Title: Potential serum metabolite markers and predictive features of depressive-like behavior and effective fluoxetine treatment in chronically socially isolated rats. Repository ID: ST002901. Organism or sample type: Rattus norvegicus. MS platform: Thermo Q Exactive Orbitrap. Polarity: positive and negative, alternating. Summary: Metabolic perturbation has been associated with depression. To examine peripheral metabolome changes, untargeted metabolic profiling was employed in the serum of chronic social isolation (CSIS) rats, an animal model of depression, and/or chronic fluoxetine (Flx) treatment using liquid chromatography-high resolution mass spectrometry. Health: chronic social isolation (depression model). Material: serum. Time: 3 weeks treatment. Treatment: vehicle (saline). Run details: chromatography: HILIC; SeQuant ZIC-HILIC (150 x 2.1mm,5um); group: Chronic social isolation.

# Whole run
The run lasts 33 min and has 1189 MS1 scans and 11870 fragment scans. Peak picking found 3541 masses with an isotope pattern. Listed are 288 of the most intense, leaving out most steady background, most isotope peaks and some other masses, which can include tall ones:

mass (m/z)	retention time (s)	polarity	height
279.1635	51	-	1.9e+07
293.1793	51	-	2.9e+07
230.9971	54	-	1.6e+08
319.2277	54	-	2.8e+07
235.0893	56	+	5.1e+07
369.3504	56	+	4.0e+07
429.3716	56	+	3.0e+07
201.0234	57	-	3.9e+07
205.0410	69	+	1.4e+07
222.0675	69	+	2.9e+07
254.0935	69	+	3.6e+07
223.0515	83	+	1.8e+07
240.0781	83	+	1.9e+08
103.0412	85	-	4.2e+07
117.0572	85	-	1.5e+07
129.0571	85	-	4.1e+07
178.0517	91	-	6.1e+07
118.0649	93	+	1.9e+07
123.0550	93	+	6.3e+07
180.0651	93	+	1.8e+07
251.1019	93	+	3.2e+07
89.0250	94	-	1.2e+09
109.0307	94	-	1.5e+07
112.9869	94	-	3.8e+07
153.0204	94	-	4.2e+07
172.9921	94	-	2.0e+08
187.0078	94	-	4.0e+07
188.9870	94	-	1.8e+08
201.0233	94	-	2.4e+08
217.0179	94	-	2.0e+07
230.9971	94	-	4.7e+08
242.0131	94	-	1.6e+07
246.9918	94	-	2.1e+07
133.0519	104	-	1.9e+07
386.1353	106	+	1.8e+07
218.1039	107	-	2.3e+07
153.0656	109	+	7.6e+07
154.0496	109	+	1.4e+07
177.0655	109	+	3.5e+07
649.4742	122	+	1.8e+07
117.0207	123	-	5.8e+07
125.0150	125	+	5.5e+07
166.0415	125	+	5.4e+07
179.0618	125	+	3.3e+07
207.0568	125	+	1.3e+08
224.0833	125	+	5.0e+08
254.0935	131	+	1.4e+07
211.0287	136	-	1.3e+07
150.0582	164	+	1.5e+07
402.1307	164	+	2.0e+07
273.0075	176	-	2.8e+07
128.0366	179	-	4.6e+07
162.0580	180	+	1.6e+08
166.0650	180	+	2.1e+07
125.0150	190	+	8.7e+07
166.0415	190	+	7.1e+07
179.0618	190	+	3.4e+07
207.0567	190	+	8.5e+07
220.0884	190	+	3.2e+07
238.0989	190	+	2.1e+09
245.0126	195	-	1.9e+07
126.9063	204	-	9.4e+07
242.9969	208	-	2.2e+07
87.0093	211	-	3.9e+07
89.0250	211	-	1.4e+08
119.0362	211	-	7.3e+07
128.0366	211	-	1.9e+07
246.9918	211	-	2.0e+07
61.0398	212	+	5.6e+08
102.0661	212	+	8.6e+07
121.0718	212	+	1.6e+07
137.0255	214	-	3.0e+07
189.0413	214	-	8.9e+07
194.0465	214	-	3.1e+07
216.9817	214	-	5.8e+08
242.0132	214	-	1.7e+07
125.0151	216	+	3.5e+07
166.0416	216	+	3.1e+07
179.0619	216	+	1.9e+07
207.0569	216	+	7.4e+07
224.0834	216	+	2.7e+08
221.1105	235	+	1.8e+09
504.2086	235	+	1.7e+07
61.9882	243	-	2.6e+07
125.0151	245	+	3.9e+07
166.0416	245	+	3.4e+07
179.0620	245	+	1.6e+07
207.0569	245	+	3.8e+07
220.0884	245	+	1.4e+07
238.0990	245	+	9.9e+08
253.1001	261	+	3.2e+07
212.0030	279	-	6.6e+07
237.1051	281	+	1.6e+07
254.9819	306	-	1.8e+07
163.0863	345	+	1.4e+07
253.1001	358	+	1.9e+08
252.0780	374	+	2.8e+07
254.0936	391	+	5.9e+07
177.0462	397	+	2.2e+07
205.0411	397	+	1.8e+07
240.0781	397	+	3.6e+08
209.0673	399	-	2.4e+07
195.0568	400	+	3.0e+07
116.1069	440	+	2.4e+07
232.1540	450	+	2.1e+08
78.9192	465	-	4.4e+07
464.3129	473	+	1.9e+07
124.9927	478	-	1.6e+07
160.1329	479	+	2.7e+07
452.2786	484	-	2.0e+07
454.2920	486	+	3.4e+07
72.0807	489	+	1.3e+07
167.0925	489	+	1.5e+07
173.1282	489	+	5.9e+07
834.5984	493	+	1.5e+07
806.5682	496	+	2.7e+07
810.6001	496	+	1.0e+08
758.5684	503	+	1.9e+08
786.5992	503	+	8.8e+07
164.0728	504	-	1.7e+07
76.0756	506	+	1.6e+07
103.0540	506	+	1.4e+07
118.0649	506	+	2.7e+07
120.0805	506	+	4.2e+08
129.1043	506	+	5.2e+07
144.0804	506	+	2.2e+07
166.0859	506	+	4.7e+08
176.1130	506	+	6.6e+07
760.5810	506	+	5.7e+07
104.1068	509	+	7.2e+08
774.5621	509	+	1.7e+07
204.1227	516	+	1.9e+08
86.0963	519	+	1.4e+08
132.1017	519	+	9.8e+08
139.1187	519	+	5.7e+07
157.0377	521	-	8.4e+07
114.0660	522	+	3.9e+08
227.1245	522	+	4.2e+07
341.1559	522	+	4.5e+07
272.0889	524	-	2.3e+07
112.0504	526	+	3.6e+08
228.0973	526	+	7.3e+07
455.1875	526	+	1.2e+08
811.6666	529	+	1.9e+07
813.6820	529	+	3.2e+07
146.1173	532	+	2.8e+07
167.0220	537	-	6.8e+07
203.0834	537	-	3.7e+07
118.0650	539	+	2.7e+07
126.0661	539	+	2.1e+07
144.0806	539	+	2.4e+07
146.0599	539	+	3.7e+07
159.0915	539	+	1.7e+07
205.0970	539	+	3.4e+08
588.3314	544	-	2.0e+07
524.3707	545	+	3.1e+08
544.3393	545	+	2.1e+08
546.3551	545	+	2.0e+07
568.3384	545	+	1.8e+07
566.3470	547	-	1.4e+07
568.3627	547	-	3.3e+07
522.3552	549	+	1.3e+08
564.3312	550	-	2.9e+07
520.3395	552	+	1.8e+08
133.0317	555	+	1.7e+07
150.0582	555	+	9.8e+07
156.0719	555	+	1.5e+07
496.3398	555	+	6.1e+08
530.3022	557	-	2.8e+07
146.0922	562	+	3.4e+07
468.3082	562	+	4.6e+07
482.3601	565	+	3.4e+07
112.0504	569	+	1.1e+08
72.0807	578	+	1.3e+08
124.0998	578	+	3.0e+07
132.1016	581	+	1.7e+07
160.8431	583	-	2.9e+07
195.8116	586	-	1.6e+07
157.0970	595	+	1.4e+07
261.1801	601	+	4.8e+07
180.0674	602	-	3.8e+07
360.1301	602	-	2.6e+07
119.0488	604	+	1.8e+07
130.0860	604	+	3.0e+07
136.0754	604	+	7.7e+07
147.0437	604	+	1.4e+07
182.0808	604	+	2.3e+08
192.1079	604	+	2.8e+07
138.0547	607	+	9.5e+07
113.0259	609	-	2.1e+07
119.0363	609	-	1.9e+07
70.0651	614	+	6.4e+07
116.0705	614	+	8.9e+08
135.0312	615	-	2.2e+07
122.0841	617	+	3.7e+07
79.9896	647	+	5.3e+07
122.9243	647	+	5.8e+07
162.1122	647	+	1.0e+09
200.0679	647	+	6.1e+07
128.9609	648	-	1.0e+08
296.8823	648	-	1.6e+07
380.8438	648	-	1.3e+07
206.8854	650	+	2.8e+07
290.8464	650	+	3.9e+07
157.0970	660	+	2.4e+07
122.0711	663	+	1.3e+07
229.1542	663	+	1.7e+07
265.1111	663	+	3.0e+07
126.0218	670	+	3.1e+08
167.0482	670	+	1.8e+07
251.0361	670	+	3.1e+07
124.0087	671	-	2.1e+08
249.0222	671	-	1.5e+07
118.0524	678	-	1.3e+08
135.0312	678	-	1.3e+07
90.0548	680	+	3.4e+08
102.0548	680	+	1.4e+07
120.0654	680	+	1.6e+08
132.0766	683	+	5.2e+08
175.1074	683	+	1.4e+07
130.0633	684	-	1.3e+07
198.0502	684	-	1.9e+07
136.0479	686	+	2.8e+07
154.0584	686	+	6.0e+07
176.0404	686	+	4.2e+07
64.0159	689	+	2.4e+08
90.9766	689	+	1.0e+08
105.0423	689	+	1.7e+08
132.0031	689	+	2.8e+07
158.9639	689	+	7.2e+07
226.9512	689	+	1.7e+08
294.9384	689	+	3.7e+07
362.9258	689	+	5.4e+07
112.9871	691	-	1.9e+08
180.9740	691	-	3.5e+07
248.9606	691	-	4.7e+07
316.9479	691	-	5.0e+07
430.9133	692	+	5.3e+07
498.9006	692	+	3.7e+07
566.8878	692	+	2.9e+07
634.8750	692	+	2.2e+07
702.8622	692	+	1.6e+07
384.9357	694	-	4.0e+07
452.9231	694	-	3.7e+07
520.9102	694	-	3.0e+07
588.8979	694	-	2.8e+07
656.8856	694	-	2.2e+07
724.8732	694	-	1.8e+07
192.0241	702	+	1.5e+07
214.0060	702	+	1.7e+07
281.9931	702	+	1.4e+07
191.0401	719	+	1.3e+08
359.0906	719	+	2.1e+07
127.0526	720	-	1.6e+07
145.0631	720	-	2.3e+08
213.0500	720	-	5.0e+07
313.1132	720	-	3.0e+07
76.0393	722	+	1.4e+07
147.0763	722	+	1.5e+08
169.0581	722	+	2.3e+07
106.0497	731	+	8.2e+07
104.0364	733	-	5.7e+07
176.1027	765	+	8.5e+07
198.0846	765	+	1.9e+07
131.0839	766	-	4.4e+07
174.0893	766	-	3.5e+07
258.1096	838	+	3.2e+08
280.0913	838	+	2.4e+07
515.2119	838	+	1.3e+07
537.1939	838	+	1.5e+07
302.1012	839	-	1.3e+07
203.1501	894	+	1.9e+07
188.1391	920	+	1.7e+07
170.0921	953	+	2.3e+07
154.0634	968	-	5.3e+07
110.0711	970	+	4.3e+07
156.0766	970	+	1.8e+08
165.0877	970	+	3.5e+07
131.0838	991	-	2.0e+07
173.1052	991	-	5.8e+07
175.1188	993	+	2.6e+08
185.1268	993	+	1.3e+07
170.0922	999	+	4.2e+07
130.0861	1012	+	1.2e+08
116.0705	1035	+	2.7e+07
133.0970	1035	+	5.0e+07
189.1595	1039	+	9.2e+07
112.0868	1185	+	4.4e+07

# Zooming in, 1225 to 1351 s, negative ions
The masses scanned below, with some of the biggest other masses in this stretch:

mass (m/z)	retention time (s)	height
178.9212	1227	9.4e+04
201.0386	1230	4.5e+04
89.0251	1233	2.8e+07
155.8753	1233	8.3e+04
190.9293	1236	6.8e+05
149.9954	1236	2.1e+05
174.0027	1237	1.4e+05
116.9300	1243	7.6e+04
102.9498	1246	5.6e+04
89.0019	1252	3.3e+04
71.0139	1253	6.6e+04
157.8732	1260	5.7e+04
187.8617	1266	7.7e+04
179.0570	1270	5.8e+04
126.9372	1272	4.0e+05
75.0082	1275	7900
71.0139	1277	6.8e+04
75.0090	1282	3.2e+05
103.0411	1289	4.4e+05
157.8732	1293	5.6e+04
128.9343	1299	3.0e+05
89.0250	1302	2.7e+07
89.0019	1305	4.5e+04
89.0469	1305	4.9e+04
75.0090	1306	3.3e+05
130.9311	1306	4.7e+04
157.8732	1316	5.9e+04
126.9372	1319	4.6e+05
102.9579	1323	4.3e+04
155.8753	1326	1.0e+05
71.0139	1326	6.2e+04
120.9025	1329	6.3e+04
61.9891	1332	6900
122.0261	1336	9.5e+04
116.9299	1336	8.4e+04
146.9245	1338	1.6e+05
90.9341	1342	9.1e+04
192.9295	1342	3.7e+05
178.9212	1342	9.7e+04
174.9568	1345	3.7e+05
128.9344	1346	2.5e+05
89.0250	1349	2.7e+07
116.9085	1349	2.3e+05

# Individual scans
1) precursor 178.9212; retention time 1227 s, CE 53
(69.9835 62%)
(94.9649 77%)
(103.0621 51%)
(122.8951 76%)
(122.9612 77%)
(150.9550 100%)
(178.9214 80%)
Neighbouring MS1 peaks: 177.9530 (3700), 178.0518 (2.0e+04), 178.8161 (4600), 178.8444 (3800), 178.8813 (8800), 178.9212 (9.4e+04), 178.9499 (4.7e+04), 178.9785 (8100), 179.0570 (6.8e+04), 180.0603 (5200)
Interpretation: Likely inorganic or metal-containing ion. (p = 0.80) The spectrum may be mixed.

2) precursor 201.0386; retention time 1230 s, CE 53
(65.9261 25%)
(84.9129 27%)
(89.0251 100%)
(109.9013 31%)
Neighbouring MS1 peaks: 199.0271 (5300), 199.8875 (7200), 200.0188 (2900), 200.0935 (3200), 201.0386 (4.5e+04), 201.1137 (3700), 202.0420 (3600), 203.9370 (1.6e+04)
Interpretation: Likely inorganic or metal-containing ion. (p = 0.65)

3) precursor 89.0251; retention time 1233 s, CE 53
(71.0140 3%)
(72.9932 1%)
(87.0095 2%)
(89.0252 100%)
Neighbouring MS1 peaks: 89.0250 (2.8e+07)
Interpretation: C3H5O3-; most likely C3H6O3 as [M-H]-. No structure assigned. (p = 0.84).
Fragment ions: 89.0252 = C3H5O3- precursor; 72.9932 = C2HO3- (CH4 lost); 71.0140 = C3H3O2- (H2O lost)
Chance of each structure for C3H6O3 [M-H]-: Lactic acid, CC(O)C(=O)O, p=0.17; 1,1-dihydroxypropan-2-one, CC(=O)C(O)O, p=0.08; Dihydroxyacetone, O=C(CO)CO, p=0.06; prop-2-ene-1,1,2-triol, C=C(O)C(O)O, p=0.05; 3,3-dihydroxypropanal, O=CCC(O)O, p=0.04; other, p=0.60

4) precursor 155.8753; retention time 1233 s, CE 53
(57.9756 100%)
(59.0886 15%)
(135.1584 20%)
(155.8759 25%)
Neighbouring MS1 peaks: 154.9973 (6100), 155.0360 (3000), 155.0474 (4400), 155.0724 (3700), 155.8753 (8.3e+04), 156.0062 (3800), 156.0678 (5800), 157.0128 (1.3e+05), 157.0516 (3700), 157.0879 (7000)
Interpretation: Likely inorganic or metal-containing ion. This scan alone may not settle the call. (p = 0.78)

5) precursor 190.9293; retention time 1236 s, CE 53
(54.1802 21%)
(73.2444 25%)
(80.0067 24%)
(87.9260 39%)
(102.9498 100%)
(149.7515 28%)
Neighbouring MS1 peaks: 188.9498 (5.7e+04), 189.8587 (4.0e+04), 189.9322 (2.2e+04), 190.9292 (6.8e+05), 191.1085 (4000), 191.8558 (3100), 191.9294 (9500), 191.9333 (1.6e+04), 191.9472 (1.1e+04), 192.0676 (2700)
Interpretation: Likely inorganic or metal-containing ion. This scan alone may not settle the call. (p = 0.78)

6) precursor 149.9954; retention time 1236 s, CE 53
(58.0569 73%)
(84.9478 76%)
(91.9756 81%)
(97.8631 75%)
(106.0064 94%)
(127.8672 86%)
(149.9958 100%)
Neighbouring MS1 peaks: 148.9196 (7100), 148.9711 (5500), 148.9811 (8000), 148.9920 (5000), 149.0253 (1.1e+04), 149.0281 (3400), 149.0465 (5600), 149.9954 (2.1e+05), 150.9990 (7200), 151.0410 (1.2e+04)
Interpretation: Likely inorganic or metal-containing ion. (p = 0.65)

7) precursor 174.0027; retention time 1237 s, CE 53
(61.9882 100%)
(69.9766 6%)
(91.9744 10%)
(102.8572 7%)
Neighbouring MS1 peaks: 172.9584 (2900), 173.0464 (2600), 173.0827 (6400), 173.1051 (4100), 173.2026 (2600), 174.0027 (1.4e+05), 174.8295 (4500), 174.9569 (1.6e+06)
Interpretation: Likely inorganic or metal-containing ion. (p = 0.65)

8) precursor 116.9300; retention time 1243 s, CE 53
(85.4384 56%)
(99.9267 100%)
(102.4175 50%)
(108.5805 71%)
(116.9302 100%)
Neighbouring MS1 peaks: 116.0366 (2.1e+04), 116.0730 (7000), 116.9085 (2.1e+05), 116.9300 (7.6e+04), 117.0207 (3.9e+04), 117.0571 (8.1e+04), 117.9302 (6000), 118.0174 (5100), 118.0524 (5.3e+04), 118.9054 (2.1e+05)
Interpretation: Likely inorganic or metal-containing ion. This scan alone may not settle the call. (p = 0.78) The spectrum may be mixed.

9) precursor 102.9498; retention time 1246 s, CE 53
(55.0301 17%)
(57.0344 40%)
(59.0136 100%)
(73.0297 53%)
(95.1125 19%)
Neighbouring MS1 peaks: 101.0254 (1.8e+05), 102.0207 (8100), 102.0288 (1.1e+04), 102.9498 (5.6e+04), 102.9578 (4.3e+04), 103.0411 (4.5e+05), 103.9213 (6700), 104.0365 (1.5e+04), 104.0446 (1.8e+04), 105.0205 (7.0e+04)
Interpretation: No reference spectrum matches. Formula: undetermined. The spectrum may be mixed.

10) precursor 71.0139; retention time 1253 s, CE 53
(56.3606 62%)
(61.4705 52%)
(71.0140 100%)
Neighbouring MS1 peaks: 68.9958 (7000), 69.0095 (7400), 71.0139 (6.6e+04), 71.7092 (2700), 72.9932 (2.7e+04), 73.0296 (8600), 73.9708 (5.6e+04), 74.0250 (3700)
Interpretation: Ion formula probably C3H3O2-. Another ion of the same compound would help confirm this.

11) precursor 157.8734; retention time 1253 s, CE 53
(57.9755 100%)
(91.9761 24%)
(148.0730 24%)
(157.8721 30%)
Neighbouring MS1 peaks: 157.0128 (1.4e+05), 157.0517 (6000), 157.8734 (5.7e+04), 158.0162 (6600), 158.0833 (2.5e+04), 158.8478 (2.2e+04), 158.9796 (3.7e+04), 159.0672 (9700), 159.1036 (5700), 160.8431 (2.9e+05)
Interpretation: Likely inorganic or metal-containing ion. This scan alone may not settle the call. (p = 0.78)

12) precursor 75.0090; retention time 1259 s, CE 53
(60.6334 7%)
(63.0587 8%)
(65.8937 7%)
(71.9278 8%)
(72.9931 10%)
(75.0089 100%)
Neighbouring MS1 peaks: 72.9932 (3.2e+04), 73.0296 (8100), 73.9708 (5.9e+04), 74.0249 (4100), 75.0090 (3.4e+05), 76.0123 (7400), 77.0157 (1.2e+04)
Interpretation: Ion formula probably C2H3O3-.

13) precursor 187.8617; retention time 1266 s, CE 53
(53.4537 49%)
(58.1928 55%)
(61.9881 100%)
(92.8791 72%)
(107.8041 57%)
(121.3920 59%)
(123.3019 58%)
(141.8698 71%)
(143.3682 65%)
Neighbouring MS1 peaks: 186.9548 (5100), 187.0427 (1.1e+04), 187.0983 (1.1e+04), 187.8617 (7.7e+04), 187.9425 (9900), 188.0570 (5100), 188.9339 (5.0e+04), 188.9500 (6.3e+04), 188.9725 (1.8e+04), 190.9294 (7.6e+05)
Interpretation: Likely inorganic or metal-containing ion. This scan alone may not settle the call. (p = 0.78)

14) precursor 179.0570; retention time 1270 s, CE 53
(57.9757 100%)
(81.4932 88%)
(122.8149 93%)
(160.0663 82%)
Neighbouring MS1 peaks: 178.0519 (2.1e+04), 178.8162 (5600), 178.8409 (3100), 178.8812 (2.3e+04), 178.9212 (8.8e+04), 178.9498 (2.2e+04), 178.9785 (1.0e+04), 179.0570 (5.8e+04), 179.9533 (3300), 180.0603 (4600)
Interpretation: Ion formula probably C7H7N4O2-. Another ion of the same compound would help confirm this. Some main peaks are unassigned, so the spectrum may be mixed. The spectrum may be mixed.

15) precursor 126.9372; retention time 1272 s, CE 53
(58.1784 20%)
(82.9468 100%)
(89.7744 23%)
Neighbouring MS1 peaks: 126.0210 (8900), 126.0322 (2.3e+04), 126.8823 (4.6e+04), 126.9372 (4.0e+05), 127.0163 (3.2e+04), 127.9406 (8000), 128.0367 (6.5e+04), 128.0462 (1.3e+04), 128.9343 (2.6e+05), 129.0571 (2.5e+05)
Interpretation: Likely inorganic or metal-containing ion. This scan alone may not settle the call. (p = 0.78)

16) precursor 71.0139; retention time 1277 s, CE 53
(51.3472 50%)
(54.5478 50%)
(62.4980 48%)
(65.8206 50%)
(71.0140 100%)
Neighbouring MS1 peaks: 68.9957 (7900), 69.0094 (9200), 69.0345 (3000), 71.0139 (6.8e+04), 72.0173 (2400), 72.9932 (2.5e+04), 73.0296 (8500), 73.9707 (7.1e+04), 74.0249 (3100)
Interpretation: Ion formula probably C3H3O2-. Another ion of the same compound would help confirm this. Some main peaks are unassigned, so the spectrum may be mixed.

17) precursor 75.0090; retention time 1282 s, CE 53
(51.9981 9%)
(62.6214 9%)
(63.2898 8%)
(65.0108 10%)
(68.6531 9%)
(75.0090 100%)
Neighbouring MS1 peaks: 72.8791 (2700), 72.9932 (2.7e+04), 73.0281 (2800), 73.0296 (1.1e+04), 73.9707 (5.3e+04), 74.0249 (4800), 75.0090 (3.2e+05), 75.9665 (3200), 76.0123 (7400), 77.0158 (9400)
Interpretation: Ion formula probably C2H3O3-. This scan alone may not settle the call.

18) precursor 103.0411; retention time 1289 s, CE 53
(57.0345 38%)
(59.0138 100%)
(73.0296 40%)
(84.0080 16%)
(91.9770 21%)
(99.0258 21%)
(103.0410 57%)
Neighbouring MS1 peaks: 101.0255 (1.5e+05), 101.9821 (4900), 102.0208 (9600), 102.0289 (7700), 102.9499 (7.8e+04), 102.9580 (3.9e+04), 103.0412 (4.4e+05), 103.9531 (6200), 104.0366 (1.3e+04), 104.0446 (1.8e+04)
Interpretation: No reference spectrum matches. Formula: undetermined.

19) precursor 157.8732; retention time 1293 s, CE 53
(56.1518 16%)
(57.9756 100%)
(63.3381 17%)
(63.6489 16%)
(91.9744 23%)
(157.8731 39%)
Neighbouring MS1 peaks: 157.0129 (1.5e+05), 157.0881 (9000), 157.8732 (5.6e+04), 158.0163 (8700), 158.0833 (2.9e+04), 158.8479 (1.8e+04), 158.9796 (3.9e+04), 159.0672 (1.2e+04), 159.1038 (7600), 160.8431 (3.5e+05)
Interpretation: Likely inorganic or metal-containing ion. This scan alone may not settle the call. (p = 0.78)

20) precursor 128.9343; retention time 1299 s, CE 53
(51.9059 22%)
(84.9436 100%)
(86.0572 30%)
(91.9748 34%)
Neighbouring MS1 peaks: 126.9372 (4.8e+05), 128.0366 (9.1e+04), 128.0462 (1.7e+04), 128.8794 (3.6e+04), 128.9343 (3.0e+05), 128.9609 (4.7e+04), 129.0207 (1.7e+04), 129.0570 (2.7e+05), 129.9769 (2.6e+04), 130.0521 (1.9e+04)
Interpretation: Likely inorganic or metal-containing ion. (p = 0.65) The spectrum may be mixed.

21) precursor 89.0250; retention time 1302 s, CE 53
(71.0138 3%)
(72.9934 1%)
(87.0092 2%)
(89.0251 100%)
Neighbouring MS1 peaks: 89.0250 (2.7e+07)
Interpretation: C3H5O3-; most likely C3H6O3 as [M-H]-. No structure assigned. (p = 0.84).
Fragment ions: 89.0251 = C3H5O3- precursor; 72.9934 = C2HO3- (CH4 lost); 71.0138 = C3H3O2- (H2O lost)
Chance of each structure for C3H6O3 [M-H]-: Lactic acid, CC(O)C(=O)O, p=0.17; 1,1-dihydroxypropan-2-one, CC(=O)C(O)O, p=0.08; Dihydroxyacetone, O=C(CO)CO, p=0.06; prop-2-ene-1,1,2-triol, C=C(O)C(O)O, p=0.05; 3,3-dihydroxypropanal, O=CCC(O)O, p=0.04; other, p=0.60

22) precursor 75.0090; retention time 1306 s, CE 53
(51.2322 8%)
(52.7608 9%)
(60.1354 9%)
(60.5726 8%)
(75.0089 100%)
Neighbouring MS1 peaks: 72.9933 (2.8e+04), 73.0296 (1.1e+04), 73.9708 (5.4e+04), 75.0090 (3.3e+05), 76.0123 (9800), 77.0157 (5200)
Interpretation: Ion formula C2H3O3-; adduct and structure open. This scan alone may not settle the call.

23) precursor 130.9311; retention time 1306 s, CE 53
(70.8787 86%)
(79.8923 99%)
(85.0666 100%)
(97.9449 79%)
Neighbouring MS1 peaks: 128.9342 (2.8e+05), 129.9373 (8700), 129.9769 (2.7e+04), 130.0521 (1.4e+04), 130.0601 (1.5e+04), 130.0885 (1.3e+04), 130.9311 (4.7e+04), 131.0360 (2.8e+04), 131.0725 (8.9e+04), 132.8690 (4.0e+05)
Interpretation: Likely inorganic or metal-containing ion. (p = 0.65) The spectrum may be mixed.

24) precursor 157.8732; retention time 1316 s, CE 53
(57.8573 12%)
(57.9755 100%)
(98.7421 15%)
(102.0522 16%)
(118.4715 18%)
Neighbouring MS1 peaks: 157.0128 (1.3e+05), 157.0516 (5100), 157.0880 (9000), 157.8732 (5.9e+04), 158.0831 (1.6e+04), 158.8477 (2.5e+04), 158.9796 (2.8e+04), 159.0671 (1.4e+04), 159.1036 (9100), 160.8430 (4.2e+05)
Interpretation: Likely inorganic or metal-containing ion. This scan alone may not settle the call. (p = 0.78)

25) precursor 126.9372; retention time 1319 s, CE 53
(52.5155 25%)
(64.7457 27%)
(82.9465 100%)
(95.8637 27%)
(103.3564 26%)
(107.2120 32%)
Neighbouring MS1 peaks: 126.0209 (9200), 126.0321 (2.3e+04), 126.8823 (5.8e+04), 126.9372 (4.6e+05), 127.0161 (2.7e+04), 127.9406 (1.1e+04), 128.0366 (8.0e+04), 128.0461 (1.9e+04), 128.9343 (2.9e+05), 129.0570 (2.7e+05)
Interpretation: Likely inorganic or metal-containing ion. This scan alone may not settle the call. (p = 0.78)

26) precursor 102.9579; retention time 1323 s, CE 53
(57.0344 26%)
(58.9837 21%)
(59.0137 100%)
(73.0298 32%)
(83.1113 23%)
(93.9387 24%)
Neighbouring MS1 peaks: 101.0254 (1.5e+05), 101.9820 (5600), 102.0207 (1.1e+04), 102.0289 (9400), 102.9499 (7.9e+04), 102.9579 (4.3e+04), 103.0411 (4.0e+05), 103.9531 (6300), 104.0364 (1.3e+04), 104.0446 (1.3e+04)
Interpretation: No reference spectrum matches. Formula: undetermined. The spectrum may be mixed.

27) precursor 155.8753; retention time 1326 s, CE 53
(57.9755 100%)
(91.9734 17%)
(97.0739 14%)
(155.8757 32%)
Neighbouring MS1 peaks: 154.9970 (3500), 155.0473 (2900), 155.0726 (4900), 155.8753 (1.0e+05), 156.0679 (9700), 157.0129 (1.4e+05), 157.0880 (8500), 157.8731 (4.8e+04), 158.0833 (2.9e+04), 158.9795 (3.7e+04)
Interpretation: Likely inorganic or metal-containing ion. This scan alone may not settle the call. (p = 0.78)

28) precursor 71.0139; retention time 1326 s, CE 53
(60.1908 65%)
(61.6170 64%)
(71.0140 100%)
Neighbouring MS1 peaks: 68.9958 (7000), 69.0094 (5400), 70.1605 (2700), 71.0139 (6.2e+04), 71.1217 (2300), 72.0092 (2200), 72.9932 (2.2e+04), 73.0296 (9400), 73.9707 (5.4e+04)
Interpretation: Ion formula probably C3H3O2-. Another ion of the same compound would help confirm this. Some main peaks are unassigned, so the spectrum may be mixed.

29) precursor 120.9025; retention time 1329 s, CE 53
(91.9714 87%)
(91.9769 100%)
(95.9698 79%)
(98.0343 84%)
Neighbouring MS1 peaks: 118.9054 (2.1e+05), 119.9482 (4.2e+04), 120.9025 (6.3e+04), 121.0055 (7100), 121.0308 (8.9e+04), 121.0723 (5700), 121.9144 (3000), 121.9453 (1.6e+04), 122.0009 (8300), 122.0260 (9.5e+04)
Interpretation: Likely inorganic or metal-containing ion. (p = 0.65) The spectrum may be mixed.

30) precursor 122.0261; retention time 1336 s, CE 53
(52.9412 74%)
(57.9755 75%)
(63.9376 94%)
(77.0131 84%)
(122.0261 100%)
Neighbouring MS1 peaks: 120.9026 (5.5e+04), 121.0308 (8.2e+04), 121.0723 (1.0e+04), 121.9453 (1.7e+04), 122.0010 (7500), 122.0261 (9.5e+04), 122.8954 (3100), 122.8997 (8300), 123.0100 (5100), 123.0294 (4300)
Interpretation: Likely inorganic or metal-containing ion. (p = 0.65)

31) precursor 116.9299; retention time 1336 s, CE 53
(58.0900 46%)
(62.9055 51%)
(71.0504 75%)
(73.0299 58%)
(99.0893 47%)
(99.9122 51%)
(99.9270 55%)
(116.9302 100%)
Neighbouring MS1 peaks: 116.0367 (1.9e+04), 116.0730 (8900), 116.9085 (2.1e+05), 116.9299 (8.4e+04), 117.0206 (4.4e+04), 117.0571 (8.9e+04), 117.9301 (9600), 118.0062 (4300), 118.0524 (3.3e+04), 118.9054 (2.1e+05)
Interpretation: Likely inorganic or metal-containing ion. This scan alone may not settle the call. (p = 0.78) The spectrum may be mixed.

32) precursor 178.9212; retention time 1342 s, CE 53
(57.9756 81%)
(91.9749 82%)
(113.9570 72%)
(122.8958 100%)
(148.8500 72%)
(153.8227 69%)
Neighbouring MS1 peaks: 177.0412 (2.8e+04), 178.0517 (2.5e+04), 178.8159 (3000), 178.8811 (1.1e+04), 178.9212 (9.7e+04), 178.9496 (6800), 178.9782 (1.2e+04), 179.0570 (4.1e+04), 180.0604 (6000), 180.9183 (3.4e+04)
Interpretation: Likely inorganic or metal-containing ion. (p = 0.65)

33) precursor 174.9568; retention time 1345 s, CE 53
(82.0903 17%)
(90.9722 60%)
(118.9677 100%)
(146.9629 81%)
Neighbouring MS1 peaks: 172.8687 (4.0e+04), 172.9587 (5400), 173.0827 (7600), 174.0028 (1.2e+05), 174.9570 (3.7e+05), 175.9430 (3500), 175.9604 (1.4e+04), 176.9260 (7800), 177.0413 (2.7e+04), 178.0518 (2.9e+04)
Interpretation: Reads as calcium adduct ion (CaC3H3O6-). (p = 0.89)

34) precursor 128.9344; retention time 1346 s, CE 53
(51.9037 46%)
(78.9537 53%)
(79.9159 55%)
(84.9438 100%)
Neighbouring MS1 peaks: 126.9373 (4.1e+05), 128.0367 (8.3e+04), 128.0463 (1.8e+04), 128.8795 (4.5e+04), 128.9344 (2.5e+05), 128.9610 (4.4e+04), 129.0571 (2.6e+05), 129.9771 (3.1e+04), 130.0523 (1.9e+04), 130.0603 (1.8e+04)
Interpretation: Likely inorganic or metal-containing ion. (p = 0.65) The spectrum may be mixed.

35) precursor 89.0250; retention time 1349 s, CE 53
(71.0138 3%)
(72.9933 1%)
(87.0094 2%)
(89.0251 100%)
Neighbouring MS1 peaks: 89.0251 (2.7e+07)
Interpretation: C3H5O3-; most likely C3H6O3 as [M-H]-. No structure assigned. (p = 0.84).
Fragment ions: 89.0251 = C3H5O3- precursor; 72.9933 = C2HO3- (CH4 lost); 71.0138 = C3H3O2- (H2O lost)
Chance of each structure for C3H6O3 [M-H]-: Lactic acid, CC(O)C(=O)O, p=0.17; 1,1-dihydroxypropan-2-one, CC(=O)C(O)O, p=0.08; Dihydroxyacetone, O=C(CO)CO, p=0.06; prop-2-ene-1,1,2-triol, C=C(O)C(O)O, p=0.05; 3,3-dihydroxypropanal, O=CCC(O)O, p=0.04; other, p=0.60

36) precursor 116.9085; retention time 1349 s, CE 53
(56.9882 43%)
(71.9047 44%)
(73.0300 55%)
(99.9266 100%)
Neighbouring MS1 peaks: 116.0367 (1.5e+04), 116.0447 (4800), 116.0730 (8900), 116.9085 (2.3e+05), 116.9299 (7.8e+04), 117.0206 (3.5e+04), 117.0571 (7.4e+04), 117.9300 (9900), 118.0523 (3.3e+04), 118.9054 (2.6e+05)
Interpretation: Likely inorganic or metal-containing ion. (p = 0.65)

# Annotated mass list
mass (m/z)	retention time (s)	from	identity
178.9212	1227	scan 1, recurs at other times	probably an inorganic or metal-containing ion (perhaps background, or a peak's tail)
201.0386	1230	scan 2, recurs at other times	probably an inorganic or metal-containing ion (perhaps background, or a peak's tail)
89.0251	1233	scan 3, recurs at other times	probably C3H6O3 [M-H]- (perhaps background, or a peak's tail)
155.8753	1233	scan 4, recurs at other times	probably an inorganic or metal-containing ion (perhaps background, or a peak's tail)
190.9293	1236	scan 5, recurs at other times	probably an inorganic or metal-containing ion (perhaps background, or a peak's tail)
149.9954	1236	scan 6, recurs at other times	probably an inorganic or metal-containing ion (perhaps background, or a peak's tail)
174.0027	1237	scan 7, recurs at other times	probably an inorganic or metal-containing ion (perhaps background, or a peak's tail)
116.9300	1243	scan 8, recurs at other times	probably an inorganic or metal-containing ion (perhaps background, or a peak's tail)
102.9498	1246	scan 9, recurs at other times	unlabelled (perhaps background, or a peak's tail)
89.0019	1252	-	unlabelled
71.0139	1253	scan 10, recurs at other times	tentatively C3H3O2- (perhaps background, or a peak's tail)
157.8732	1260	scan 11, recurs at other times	probably an inorganic or metal-containing ion (perhaps background, or a peak's tail)
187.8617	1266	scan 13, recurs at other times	probably an inorganic or metal-containing ion (perhaps background, or a peak's tail)
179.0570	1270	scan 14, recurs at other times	tentatively C7H7N4O2- (the spectrum may be mixed) (perhaps background, or a peak's tail)
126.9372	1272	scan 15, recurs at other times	probably an inorganic or metal-containing ion (perhaps background, or a peak's tail)
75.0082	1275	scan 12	tentatively C2H3O3-
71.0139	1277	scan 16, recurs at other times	tentatively C3H3O2- (the spectrum may be mixed) (perhaps background, or a peak's tail)
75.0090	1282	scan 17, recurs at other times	tentatively C2H3O3- (perhaps background, or a peak's tail)
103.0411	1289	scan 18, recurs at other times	unlabelled (perhaps background, or a peak's tail)
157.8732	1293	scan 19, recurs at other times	probably an inorganic or metal-containing ion (perhaps background, or a peak's tail)
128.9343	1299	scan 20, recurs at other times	probably an inorganic or metal-containing ion (perhaps background, or a peak's tail)
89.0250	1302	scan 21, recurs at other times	probably C3H6O3 [M-H]- (perhaps background, or a peak's tail)
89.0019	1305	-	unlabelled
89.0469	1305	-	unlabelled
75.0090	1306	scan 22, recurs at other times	probably C2H3O3- (perhaps background, or a peak's tail)
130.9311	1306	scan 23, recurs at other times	probably an inorganic or metal-containing ion (perhaps background, or a peak's tail)
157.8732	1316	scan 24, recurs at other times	probably an inorganic or metal-containing ion (perhaps background, or a peak's tail)
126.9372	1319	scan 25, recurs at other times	probably an inorganic or metal-containing ion (perhaps background, or a peak's tail)
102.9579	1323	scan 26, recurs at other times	unlabelled (perhaps background, or a peak's tail)
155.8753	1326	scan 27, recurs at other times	probably an inorganic or metal-containing ion (perhaps background, or a peak's tail)
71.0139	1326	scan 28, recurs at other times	tentatively C3H3O2- (the spectrum may be mixed) (perhaps background, or a peak's tail)
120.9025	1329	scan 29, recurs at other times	probably an inorganic or metal-containing ion (perhaps background, or a peak's tail)
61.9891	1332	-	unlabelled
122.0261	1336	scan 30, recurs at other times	probably an inorganic or metal-containing ion (perhaps background, or a peak's tail)
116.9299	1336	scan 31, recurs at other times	probably an inorganic or metal-containing ion (perhaps background, or a peak's tail)
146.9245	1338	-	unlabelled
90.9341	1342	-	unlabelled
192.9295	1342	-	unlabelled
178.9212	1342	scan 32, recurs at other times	probably an inorganic or metal-containing ion (perhaps background, or a peak's tail)
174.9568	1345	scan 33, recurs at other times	probably a calcium adduct ion (perhaps background, or a peak's tail)
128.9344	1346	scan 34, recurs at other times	probably an inorganic or metal-containing ion (perhaps background, or a peak's tail)
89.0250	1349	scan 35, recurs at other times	probably C3H6O3 [M-H]- (perhaps background, or a peak's tail)
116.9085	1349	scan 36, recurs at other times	probably an inorganic or metal-containing ion (perhaps background, or a peak's tail)